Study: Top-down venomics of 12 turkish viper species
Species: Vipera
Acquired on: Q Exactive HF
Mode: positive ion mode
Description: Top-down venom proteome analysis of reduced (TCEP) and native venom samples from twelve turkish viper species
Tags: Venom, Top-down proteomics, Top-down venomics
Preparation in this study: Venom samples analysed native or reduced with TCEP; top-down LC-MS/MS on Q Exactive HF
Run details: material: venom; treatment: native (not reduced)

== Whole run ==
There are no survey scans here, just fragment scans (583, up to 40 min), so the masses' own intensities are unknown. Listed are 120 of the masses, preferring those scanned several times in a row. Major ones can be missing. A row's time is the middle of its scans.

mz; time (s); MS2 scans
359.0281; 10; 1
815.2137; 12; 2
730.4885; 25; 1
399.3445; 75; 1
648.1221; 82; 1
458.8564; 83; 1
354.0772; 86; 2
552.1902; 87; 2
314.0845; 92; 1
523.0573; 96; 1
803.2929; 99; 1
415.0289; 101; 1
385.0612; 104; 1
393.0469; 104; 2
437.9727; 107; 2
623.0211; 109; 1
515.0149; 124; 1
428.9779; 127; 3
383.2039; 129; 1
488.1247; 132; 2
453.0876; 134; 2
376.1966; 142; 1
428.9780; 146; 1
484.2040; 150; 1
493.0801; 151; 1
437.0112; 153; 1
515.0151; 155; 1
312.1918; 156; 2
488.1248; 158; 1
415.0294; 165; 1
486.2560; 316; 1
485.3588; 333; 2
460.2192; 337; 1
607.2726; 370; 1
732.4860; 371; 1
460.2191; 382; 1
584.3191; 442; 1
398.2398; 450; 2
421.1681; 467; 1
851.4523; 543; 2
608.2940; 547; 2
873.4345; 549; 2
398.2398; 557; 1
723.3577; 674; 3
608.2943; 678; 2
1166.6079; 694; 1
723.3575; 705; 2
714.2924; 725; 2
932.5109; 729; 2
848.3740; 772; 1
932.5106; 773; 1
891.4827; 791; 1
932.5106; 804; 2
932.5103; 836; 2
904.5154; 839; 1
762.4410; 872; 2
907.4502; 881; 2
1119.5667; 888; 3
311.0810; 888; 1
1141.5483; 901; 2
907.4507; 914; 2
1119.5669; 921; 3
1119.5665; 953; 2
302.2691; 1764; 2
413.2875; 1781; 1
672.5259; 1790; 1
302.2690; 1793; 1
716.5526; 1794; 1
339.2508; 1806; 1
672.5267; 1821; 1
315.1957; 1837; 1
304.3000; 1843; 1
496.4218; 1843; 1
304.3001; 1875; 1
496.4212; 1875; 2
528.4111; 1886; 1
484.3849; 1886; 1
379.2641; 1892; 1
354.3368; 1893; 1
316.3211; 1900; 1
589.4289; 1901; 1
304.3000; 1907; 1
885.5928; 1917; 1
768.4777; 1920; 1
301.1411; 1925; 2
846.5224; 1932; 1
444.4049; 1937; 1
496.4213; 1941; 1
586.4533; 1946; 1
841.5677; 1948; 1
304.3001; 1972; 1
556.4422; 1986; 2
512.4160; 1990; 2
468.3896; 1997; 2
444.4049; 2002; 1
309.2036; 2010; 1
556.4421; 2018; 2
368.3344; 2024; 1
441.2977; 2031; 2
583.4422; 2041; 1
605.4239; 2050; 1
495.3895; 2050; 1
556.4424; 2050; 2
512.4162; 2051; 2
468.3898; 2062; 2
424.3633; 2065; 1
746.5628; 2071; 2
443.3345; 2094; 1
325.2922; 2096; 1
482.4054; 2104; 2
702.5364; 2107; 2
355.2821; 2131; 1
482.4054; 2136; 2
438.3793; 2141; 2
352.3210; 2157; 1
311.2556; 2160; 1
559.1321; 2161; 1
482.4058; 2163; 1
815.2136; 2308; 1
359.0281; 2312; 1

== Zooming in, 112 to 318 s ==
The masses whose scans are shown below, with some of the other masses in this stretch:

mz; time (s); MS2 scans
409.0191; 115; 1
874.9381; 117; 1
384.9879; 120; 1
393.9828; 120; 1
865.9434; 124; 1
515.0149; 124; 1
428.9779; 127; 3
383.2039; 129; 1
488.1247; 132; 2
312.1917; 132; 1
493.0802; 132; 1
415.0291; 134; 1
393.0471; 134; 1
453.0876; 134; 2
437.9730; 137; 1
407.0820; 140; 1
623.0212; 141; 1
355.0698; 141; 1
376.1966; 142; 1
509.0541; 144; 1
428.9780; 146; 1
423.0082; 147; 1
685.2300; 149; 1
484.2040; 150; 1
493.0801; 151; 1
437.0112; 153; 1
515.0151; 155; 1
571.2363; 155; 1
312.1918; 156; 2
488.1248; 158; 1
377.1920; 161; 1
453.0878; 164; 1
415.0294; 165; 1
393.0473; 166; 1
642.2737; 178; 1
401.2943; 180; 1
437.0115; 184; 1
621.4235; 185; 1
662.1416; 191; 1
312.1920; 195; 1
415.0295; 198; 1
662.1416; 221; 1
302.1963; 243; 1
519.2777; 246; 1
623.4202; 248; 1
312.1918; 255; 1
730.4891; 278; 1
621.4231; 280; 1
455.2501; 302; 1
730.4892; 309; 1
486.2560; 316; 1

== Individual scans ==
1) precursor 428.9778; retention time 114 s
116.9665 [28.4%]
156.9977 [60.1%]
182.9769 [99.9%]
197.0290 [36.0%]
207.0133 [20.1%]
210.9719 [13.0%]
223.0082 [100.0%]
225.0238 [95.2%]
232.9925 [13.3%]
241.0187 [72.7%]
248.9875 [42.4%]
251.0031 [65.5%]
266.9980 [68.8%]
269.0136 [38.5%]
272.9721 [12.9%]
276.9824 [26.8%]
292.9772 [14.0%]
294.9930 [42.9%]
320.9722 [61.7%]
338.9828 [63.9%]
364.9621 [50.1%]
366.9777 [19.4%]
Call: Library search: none. Tentative formulas, best first: C17H11Cl2O9+ 0.54. If C17H11Cl2O9+: peaks explained: 366.9777 C16H9Cl2O6+, 364.9621 C16H7Cl2O6+, 338.9828 C15H9Cl2O5+, 320.9722 C15H7Cl2O4+, 294.9930 C14H9Cl2O3+, 292.9772 C14H7Cl2O3+, 276.9824 C14H7Cl2O2+, 272.9721 C11H7Cl2O4+, 266.9980 C13H9Cl2O2+, 251.0031 C13H9Cl2O+, 248.9875 C13H7Cl2O+, 210.9719 C10H5Cl2O+, 207.0133 C6H7O8+. Losses from the precursor: CH2O2 + H2O to 364.9621.

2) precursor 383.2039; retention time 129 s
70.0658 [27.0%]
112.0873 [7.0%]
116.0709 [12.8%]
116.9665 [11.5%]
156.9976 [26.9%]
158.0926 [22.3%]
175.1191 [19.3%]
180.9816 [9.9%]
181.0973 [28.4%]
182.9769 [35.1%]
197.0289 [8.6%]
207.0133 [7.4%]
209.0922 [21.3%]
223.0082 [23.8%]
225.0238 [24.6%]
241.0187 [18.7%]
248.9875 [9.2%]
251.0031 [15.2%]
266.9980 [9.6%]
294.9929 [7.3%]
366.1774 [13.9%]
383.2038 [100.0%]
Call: Best ion formula, uncertain: C16H27N6O5+.

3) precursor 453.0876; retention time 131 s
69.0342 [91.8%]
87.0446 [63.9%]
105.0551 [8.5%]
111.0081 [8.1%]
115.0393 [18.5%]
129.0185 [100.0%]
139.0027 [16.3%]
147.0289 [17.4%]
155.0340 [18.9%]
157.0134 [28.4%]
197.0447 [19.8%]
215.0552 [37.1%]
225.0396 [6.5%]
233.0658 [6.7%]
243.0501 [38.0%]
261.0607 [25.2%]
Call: Best ion formula, uncertain: C16H21O15+.
Peaks: m/z 69.0342 C4H5O+ | m/z 87.0446 C4H7O2+ | m/z 105.0551 C4H9O3+ | m/z 111.0081 C5H3O3+ | m/z 115.0393 C5H7O3+ | m/z 129.0185 C5H5O4+ | m/z 147.0289 C5H7O5+ | m/z 155.0340 C7H7O4+ | m/z 157.0134 C6H5O5+ | m/z 197.0447 C9H9O5+ | m/z 215.0552 C9H11O6+ | m/z 225.0396 C10H9O6+ | m/z 233.0658 C9H13O7+ | m/z 243.0501 C10H11O7+ | m/z 261.0607 C10H13O8+

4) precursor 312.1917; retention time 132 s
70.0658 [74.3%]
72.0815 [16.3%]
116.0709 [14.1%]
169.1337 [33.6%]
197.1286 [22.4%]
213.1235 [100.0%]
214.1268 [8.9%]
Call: Neutral formula C15H25N3O4 ([M+H]+); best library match Val-pro-pro, SMILES CC(C)C(N)C(=O)N1CCCC1C(=O)N1CCCC1C(=O)O. Class: Organic Polymers > Polypeptides.
Peaks: m/z 70.0658 C4H8N+ pyrrolinium (proline/pyrrolidine immonium) | m/z 72.0815 C4H10N+ valine immonium | m/z 116.0709 C5H10NO2+ (piece *N1CCCC1C(=O)O) | m/z 169.1337 C9H17N2O+ (piece *C1CCCN1C(=O)C(N)C(C)C) | m/z 197.1286 C10H17N2O2+ (piece *C(=O)C1CCCN1C(=O)C(N)C(C)C) | m/z 213.1235 C10H17N2O3+ (piece *N1CCCC1C(=O)N1CCCC1C(=O)O)

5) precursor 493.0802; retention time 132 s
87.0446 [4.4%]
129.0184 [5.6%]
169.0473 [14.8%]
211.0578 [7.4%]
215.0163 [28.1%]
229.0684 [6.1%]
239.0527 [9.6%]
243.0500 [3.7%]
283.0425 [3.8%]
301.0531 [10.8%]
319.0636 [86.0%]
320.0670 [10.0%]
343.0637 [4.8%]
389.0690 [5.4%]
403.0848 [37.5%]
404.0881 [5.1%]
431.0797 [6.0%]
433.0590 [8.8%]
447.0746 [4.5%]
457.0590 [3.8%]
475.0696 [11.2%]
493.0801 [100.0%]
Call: Ion C16H22NaO16+, likely [M+Na]+ of C16H22O16; structure open. Class: Carboxylic acids and derivatives.
Possible structures for C16H22O16 [M+Na]+ (probability): O=C(O)CC(O)(CC(=O)OCC(O)C(O)COC(=O)CC(O)(CC(=O)O)C(=O)O)C(=O)O (in silico) 0.18 | O=C(O)CC(O)(CC(=O)OCC(O)C(CO)OC(=O)CC(O)(CC(=O)O)C(=O)O)C(=O)O (in silico) 0.03 | something else 0.79
Peaks: m/z 87.0446 C4H7O2+ | m/z 129.0184 C5H5O4+ | m/z 169.0473 C6H10NaO4+ | m/z 211.0578 C8H12NaO5+ | m/z 215.0163 C6H8NaO7+ | m/z 229.0684 C8H14NaO6+ | m/z 239.0527 C9H12NaO6+ | m/z 243.0500 C10H11O7+ | m/z 283.0425 C10H12NaO8+ | m/z 301.0531 C10H14NaO9+ | m/z 319.0636 C10H16NaO10+ | m/z 343.0637 C12H16NaO10+ | m/z 389.0690 C13H18NaO12+ | m/z 403.0848 C14H20NaO12+ | m/z 431.0797 C15H20NaO13+ | m/z 433.0590 C14H18NaO14+ | m/z 447.0746 C15H20NaO14+ | m/z 475.0696 C16H20NaO15+ | m/z 493.0801 C16H22NaO16+ (precursor)

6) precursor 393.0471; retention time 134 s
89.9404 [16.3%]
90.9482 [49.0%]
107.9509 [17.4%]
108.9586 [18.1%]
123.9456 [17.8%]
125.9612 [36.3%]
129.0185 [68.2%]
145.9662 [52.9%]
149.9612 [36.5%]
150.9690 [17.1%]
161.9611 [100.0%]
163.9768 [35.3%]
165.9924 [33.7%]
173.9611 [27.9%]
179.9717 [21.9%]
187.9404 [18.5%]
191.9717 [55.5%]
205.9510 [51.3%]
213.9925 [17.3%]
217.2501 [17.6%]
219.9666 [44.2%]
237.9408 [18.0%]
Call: Reads as inorganic or metal-containing ion.

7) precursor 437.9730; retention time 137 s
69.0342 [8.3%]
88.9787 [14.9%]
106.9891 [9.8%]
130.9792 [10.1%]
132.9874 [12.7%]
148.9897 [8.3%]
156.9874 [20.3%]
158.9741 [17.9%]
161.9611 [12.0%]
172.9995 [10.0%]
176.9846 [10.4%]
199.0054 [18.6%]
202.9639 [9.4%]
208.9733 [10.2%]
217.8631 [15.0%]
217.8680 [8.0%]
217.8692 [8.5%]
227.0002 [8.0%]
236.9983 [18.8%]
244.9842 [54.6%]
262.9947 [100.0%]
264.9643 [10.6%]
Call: Reads as inorganic or metal-containing ion.

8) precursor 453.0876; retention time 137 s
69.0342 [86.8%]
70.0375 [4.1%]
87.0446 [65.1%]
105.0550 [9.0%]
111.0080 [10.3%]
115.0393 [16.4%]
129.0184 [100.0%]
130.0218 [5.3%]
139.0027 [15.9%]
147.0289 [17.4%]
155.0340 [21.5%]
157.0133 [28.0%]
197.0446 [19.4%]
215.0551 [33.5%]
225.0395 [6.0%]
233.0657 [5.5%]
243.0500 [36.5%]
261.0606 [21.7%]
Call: Ion C16H21O15+, likely [M+H]+ of C16H20O15; structure open.
Peaks: m/z 69.0342 C4H5O+ | m/z 87.0446 C4H7O2+ | m/z 105.0550 C4H9O3+ | m/z 111.0080 C5H3O3+ | m/z 115.0393 C5H7O3+ | m/z 129.0184 C5H5O4+ | m/z 147.0289 C5H7O5+ | m/z 155.0340 C7H7O4+ | m/z 157.0133 C6H5O5+ | m/z 197.0446 C9H9O5+ | m/z 215.0551 C9H11O6+ | m/z 225.0395 C10H9O6+ | m/z 233.0657 C9H13O7+ | m/z 243.0500 C10H11O7+ | m/z 261.0606 C10H13O8+

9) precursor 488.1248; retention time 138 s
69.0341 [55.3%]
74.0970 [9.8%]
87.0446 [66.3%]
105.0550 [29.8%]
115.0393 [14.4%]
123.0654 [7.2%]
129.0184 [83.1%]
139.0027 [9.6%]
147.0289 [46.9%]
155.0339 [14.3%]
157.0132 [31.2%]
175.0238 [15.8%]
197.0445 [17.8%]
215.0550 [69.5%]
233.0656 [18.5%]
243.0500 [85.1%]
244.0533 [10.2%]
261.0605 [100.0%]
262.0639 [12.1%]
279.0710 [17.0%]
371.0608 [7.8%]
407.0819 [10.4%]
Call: Comes out with scan 5, and together they fit one molecule, C16H22O16, as [M+Na]+ there and [M+NH4]+ here. So this ion is probably C16H26NO16+.
Peaks: m/z 69.0341 C4H5O+ | m/z 87.0446 C4H7O2+ | m/z 105.0550 C4H9O3+ | m/z 115.0393 C5H7O3+ | m/z 123.0654 C4H11O4+ | m/z 129.0184 C5H5O4+ | m/z 147.0289 C5H7O5+ | m/z 155.0339 C7H7O4+ | m/z 157.0132 C6H5O5+ | m/z 175.0238 C6H7O6+ | m/z 197.0445 C9H9O5+ | m/z 215.0550 C9H11O6+ | m/z 233.0656 C9H13O7+ | m/z 243.0500 C10H11O7+ | m/z 261.0605 C10H13O8+ | m/z 279.0710 C10H15O9+ | m/z 371.0608 C15H15O11+ | m/z 407.0819 C15H19O13+

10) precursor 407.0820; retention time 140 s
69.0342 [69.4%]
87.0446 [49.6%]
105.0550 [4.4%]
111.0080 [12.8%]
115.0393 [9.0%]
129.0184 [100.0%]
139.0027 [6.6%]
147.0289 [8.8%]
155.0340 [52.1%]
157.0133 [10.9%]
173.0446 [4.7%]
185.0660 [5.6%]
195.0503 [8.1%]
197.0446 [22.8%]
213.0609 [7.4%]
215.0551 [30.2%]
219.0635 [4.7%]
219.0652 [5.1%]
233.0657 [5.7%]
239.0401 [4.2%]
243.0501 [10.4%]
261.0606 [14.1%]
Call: Ion C15H19O13+, likely [M+H]+ of C15H18O13; structure open.
Peaks: m/z 69.0342 C4H5O+ | m/z 87.0446 C4H7O2+ | m/z 105.0550 C4H9O3+ | m/z 111.0080 C5H3O3+ | m/z 115.0393 C5H7O3+ | m/z 129.0184 C5H5O4+ | m/z 147.0289 C5H7O5+ | m/z 155.0340 C7H7O4+ | m/z 157.0133 C6H5O5+ | m/z 173.0446 C7H9O5+ | m/z 185.0660 C5H13O7+ | m/z 195.0503 C6H11O7+ | m/z 197.0446 C9H9O5+ | m/z 213.0609 C6H13O8+ | m/z 215.0551 C9H11O6+ | m/z 219.0652 C12H11O4+ | m/z 233.0657 C9H13O7+ | m/z 239.0401 C7H11O9+ | m/z 243.0501 C10H11O7+ | m/z 261.0606 C10H13O8+

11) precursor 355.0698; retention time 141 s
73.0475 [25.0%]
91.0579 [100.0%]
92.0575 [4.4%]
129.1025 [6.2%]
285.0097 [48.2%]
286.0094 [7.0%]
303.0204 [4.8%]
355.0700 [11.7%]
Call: Reads as siloxane background ion.

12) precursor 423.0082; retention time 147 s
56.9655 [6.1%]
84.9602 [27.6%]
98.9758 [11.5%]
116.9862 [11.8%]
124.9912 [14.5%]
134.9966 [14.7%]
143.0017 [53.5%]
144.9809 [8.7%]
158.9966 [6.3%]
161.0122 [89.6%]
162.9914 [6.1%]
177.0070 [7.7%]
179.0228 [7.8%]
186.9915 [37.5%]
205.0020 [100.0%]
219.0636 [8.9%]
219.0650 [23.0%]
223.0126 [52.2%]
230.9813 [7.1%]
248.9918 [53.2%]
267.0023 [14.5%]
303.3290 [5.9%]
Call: Reads as metal adduct ion.

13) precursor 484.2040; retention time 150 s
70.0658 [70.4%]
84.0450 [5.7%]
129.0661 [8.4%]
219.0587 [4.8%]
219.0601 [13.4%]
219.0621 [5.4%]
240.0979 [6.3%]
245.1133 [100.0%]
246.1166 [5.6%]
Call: Ion C20H30N5O9+, likely [M+H]+ of C20H29N5O9; structure open. Class: Polypeptides.
Possible structures for C20H29N5O9 [M+H]+ (probability): NC(=O)CCC(NC(=O)C1CCC(=O)N1)C(=O)N1CCCC1C(=O)NC(CCC(=O)O)C(=O)O (in silico) 0.19 | something else 0.81
Peaks: m/z 70.0658 C4H8N+ | m/z 84.0450 C4H6NO+ | m/z 129.0661 C5H9N2O2+ | m/z 219.0601 C5H9N5O5+• | m/z 219.0621 C7H11N2O6+ | m/z 240.0979 C10H14N3O4+ | m/z 245.1133 C10H17N2O5+

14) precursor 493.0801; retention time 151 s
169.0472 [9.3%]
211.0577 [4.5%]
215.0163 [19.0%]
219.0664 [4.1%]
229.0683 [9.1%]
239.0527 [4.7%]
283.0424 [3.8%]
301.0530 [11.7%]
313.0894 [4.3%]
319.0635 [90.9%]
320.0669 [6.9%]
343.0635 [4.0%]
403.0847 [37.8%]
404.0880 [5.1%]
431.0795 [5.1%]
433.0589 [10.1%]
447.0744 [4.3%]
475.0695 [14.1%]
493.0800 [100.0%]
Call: Ion C16H22NaO16+, likely [M+Na]+ of C16H22O16; structure open. Class: Carboxylic acids and derivatives.
Possible structures for C16H22O16 [M+Na]+ (probability): O=C(O)CC(O)(CC(=O)OCC(O)C(O)COC(=O)CC(O)(CC(=O)O)C(=O)O)C(=O)O (in silico) 0.18 | O=C(O)CC(O)(CC(=O)OCC(O)C(CO)OC(=O)CC(O)(CC(=O)O)C(=O)O)C(=O)O (in silico) 0.03 | something else 0.79
Peaks: m/z 169.0472 C6H10NaO4+ | m/z 211.0577 C8H12NaO5+ | m/z 215.0163 C6H8NaO7+ | m/z 219.0664 C12H11O4+ | m/z 229.0683 C8H14NaO6+ | m/z 239.0527 C9H12NaO6+ | m/z 283.0424 C10H12NaO8+ | m/z 301.0530 C10H14NaO9+ | m/z 313.0894 C12H18NaO8+ | m/z 319.0635 C10H16NaO10+ | m/z 343.0635 C12H16NaO10+ | m/z 403.0847 C14H20NaO12+ | m/z 431.0795 C15H20NaO13+ | m/z 433.0589 C14H18NaO14+ | m/z 447.0744 C15H20NaO14+ | m/z 475.0695 C16H20NaO15+ | m/z 493.0800 C16H22NaO16+ (precursor)

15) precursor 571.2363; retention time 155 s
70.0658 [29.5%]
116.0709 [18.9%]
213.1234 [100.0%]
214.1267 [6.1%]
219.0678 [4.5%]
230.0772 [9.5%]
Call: Ion formula C23H35N6O11+; adduct and structure open. Class: Polypeptides.
Peaks: m/z 70.0658 C4H8N+ | m/z 116.0709 C5H10NO2+ | m/z 213.1234 C10H17N2O3+ | m/z 219.0678 C13H7N4+ | m/z 230.0772 C8H12N3O5+

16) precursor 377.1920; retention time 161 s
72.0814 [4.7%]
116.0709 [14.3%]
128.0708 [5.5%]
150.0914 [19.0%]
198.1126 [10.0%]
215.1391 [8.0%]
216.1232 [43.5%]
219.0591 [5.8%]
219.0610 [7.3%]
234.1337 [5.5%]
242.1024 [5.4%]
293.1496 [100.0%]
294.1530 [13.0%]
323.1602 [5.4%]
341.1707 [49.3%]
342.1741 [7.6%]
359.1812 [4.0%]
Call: Ion C16H29N2O8+, likely [M+H]+ of C16H28N2O8; structure open. Class: Carboxylic acids and derivatives.
Possible structures for C16H28N2O8 [M+H]+ (probability): CC(C)C(NCC(=O)C(O)C(O)C(O)CO)C(=O)N1CCCC1C(=O)O (in silico) 0.14 | something else 0.86
Peaks: m/z 72.0814 C4H10N+ | m/z 116.0709 C5H10NO2+ | m/z 128.0708 C6H10NO2+ | m/z 150.0914 C9H12NO+ | m/z 198.1126 C10H16NO3+ | m/z 215.1391 C10H19N2O3+ | m/z 216.1232 C10H18NO4+ | m/z 219.0610 C7H11N2O6+ | m/z 234.1337 C10H20NO5+ | m/z 242.1024 C11H16NO5+ | m/z 293.1496 C15H21N2O4+ | m/z 323.1602 C16H23N2O5+ | m/z 341.1707 C16H25N2O6+ | m/z 359.1812 C16H27N2O7+

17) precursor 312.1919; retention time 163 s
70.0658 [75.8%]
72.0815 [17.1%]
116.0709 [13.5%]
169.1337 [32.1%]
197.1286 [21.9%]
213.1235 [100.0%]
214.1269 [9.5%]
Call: Putatively Val-pro-pro (C15H25N3O4, [M+H]+): CC(C)C(N)C(=O)N1CCCC1C(=O)N1CCCC1C(=O)O. (Organic Polymers > Polypeptides).
Peaks: m/z 70.0658 C4H8N+ pyrrolinium (proline/pyrrolidine immonium) | m/z 72.0815 C4H10N+ valine immonium | m/z 116.0709 C5H10NO2+ (piece *N1CCCC1C(=O)O) | m/z 169.1337 C9H17N2O+ (piece *C1CCCN1C(=O)C(N)C(C)C) | m/z 197.1286 C10H17N2O2+ (piece *C(=O)C1CCCN1C(=O)C(N)C(C)C) | m/z 213.1235 C10H17N2O3+ (piece *N1CCCC1C(=O)N1CCCC1C(=O)O)

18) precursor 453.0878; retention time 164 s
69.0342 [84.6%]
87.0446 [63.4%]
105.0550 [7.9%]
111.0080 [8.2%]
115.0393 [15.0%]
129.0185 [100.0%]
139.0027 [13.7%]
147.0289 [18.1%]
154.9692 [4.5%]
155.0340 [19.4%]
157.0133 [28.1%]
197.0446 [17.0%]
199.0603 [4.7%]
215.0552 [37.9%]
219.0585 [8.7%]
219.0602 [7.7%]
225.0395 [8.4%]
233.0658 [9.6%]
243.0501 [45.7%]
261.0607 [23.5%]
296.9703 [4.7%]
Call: Best ion formula, uncertain: C16H21O15+.
Peaks: m/z 69.0342 C4H5O+ | m/z 87.0446 C4H7O2+ | m/z 105.0550 C4H9O3+ | m/z 111.0080 C5H3O3+ | m/z 115.0393 C5H7O3+ | m/z 129.0185 C5H5O4+ | m/z 147.0289 C5H7O5+ | m/z 155.0340 C7H7O4+ | m/z 157.0133 C6H5O5+ | m/z 197.0446 C9H9O5+ | m/z 199.0603 C9H11O5+ | m/z 215.0552 C9H11O6+ | m/z 225.0395 C10H9O6+ | m/z 233.0658 C9H13O7+ | m/z 243.0501 C10H11O7+ | m/z 261.0607 C10H13O8+

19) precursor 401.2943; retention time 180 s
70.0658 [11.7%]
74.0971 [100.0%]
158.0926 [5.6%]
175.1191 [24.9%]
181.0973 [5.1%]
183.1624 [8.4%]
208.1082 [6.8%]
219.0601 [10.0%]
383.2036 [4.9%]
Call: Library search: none. No confident formula. Low-mass fragments fit 158.0926 C6H12N3O2+, 74.0971 C4H12N+, 70.0658 C4H8N+.

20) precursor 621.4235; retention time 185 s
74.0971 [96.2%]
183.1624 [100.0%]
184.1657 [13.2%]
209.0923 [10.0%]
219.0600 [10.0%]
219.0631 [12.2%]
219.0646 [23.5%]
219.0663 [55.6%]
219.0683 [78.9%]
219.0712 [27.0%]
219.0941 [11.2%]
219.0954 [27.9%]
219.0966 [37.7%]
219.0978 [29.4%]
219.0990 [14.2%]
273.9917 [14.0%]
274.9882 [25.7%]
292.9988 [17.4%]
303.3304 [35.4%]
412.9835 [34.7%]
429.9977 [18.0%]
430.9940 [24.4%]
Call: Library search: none. No confident formula. Low-mass fragments fit 74.0971 C4H12N+.

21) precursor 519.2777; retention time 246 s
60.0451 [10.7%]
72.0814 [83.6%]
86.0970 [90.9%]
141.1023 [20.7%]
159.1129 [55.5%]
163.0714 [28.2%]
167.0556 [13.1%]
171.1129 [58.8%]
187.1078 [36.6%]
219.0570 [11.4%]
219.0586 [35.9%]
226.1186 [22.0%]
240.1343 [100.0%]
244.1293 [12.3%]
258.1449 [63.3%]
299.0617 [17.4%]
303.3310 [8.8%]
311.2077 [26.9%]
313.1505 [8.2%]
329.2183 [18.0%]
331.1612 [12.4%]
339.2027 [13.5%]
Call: Ion C21H39N6O9+, likely [M+H]+ of C21H38N6O9; structure open. Class: Polypeptides.
Peaks: m/z 60.0451 C2H6NO+ | m/z 72.0814 C4H10N+ | m/z 86.0970 C5H12N+ | m/z 141.1023 C7H13N2O+ | m/z 159.1129 C7H15N2O2+ | m/z 163.0714 C5H11N2O4+ | m/z 167.0556 C5H11O6+ | m/z 171.1129 C8H15N2O2+ | m/z 187.1078 C8H15N2O3+ | m/z 226.1186 C10H16N3O3+ | m/z 240.1343 C11H18N3O3+ | m/z 244.1293 C10H18N3O4+ | m/z 258.1449 C11H20N3O4+ | m/z 329.2183 C15H29N4O4+ | m/z 331.1612 C13H23N4O6+

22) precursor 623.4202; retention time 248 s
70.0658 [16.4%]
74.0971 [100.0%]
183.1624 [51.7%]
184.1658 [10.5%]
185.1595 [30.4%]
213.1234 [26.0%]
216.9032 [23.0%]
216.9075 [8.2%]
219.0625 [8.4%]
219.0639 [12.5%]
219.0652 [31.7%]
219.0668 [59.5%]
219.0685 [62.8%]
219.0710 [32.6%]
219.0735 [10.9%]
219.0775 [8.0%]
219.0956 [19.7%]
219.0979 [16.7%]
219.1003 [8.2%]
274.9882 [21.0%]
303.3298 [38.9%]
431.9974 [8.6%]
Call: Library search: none. No confident formula. Low-mass fragments fit 74.0971 C4H12N+, 70.0658 C4H8N+.

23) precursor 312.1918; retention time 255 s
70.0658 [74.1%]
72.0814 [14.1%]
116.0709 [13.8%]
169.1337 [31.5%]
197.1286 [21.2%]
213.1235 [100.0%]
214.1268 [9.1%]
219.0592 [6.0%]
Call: Putatively Val-pro-pro (C15H25N3O4, [M+H]+): CC(C)C(N)C(=O)N1CCCC1C(=O)N1CCCC1C(=O)O No standard was run, so an isomer is possible. Class: Organic Polymers / Polypeptides.
Peaks: m/z 70.0658 C4H8N+ pyrrolinium (proline/pyrrolidine immonium) | m/z 72.0814 C4H10N+ valine immonium | m/z 116.0709 C5H10NO2+ (piece *N1CCCC1C(=O)O) | m/z 169.1337 C9H17N2O+ (piece *C1CCCN1C(=O)C(N)C(C)C) | m/z 197.1286 C10H17N2O2+ (piece *C(=O)C1CCCN1C(=O)C(N)C(C)C) | m/z 213.1235 C10H17N2O3+ (piece *N1CCCC1C(=O)N1CCCC1C(=O)O)

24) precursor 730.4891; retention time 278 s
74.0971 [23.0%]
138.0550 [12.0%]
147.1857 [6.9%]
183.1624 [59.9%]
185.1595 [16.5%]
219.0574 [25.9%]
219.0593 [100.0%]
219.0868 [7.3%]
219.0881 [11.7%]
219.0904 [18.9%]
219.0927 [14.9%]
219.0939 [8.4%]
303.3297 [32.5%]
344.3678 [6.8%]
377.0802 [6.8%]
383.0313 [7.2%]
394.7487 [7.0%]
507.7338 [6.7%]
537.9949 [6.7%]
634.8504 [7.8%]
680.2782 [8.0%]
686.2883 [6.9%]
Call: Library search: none. No confident formula. Low-mass fragments fit 138.0550 C7H8NO2+, 74.0971 C4H12N+.

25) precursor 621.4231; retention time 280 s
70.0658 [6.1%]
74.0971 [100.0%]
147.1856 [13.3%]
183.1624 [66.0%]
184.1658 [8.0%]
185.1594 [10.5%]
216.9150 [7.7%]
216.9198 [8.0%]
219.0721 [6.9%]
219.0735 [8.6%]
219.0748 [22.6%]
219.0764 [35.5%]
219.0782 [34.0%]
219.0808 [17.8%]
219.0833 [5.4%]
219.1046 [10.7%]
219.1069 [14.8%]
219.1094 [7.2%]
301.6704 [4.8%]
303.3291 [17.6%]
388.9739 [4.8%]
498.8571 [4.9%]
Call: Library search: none. No confident formula. Low-mass fragments fit 74.0971 C4H12N+, 70.0658 C4H8N+.

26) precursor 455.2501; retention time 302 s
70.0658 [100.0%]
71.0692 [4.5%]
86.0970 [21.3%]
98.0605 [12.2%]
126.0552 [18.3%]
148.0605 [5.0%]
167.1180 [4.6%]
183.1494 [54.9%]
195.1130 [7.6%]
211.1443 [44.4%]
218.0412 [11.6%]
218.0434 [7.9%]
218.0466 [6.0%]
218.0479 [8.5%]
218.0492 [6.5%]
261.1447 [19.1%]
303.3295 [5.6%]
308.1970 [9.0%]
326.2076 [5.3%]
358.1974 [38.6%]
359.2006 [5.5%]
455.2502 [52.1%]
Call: Ion C21H35N4O7+, likely [M+H]+ of C21H34N4O7; structure open. Class: Polypeptides.
Possible structures for C21H34N4O7 [M+H]+ (probability): CC(C)CC(NC(=O)C1CCCN1C(=O)C1CCCN1)C(=O)NC(CCC(=O)O)C(=O)O (in silico) 0.07 | CCC(C)C(NC(=O)C1CCCN1C(=O)C1CCCN1)C(=O)NC(CCC(=O)O)C(=O)O (in silico) 0.03 | something else 0.90
Peaks: m/z 70.0658 C4H8N+ | m/z 86.0970 C5H12N+ | m/z 98.0605 C5H8NO+ | m/z 126.0552 C6H8NO2+ | m/z 148.0605 C5H10NO4+ | m/z 167.1180 C9H15N2O+ | m/z 183.1494 C10H19N2O+ | m/z 195.1130 C10H15N2O2+ | m/z 211.1443 C11H19N2O2+ | m/z 218.0412 C6H8N3O6+ | m/z 261.1447 C11H21N2O5+ | m/z 308.1970 C16H26N3O3+ | m/z 326.2076 C16H28N3O4+ | m/z 358.1974 C16H28N3O6+ | m/z 455.2502 C21H35N4O7+ (precursor)

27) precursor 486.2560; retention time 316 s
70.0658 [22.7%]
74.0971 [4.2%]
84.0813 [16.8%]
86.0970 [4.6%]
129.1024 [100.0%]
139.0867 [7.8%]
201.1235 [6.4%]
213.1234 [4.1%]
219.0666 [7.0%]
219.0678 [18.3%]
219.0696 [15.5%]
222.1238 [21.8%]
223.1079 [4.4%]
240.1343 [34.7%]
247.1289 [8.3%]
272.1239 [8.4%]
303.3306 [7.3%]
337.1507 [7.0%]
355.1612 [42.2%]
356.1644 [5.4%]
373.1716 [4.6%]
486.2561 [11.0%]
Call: Best ion formula, uncertain: C21H36N5O8+.
Peaks: m/z 70.0658 C4H8N+ | m/z 74.0971 C4H12N+ | m/z 84.0813 C5H10N+ | m/z 86.0970 C5H12N+ | m/z 129.1024 C6H13N2O+ | m/z 139.0867 C7H11N2O+ | m/z 201.1235 C9H17N2O3+ | m/z 213.1234 C10H17N2O3+ | m/z 219.0678 C13H7N4+ | m/z 222.1238 C11H16N3O2+ | m/z 223.1079 C11H15N2O3+ | m/z 240.1343 C11H18N3O3+ | m/z 247.1289 C10H19N2O5+ | m/z 272.1239 C11H18N3O5+ | m/z 337.1507 C15H21N4O5+ | m/z 355.1612 C15H23N4O6+ | m/z 373.1716 C15H25N4O7+ | m/z 486.2561 C21H36N5O8+ (precursor)

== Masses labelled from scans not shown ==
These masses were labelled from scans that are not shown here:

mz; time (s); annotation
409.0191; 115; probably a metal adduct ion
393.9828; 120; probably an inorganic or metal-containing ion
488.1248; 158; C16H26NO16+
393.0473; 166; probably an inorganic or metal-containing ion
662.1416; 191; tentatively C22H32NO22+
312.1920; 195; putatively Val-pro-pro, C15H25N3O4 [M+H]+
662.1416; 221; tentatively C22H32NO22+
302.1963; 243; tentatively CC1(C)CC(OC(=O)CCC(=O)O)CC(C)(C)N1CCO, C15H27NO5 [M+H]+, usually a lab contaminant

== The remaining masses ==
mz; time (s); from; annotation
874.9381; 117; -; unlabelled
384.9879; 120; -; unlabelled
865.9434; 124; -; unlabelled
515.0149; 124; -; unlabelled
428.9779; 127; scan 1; unlabelled
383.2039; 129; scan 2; tentatively C16H27N6O5+
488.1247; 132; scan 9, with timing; probably [M+NH4]+ of the molecule that gives 493.0802 (C16H22O16)
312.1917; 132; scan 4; putatively Val-pro-pro, C15H25N3O4 [M+H]+
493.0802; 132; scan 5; probably C16H22O16 [M+Na]+
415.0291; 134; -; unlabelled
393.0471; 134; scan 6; probably an inorganic or metal-containing ion
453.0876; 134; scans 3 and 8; probably C16H20O15 [M+H]+
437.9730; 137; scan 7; probably an inorganic or metal-containing ion
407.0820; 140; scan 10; probably C15H18O13 [M+H]+
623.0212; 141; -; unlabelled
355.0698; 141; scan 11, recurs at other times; probably a siloxane background ion (perhaps background, or a peak's tail)
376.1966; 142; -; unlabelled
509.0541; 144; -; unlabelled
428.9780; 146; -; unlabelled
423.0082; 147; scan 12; probably a metal adduct ion
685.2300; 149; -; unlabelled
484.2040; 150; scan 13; probably C20H29N5O9 [M+H]+
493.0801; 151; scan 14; probably C16H22O16 [M+Na]+
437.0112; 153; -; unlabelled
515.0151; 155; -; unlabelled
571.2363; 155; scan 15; C23H35N6O11+
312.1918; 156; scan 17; putatively Val-pro-pro, C15H25N3O4 [M+H]+
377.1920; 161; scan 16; probably C16H28N2O8 [M+H]+
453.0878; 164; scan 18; tentatively C16H21O15+
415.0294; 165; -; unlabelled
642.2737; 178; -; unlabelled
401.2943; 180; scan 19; unlabelled
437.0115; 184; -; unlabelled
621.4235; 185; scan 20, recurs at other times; unlabelled (perhaps background, or a peak's tail)
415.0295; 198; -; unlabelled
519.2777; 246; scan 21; probably C21H38N6O9 [M+H]+
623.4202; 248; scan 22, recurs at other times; unlabelled (perhaps background, or a peak's tail)
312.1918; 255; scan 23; putatively Val-pro-pro, C15H25N3O4 [M+H]+
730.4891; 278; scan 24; unlabelled
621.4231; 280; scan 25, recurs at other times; unlabelled (perhaps background, or a peak's tail)
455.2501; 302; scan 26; probably C21H34N4O7 [M+H]+
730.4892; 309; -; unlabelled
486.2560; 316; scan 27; tentatively C21H36N5O8+

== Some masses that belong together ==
- At 132 s, 2 masses probably come from one molecule, C16H22O16: 493.0802 [M+Na]+ and 488.1247 [M+NH4]+.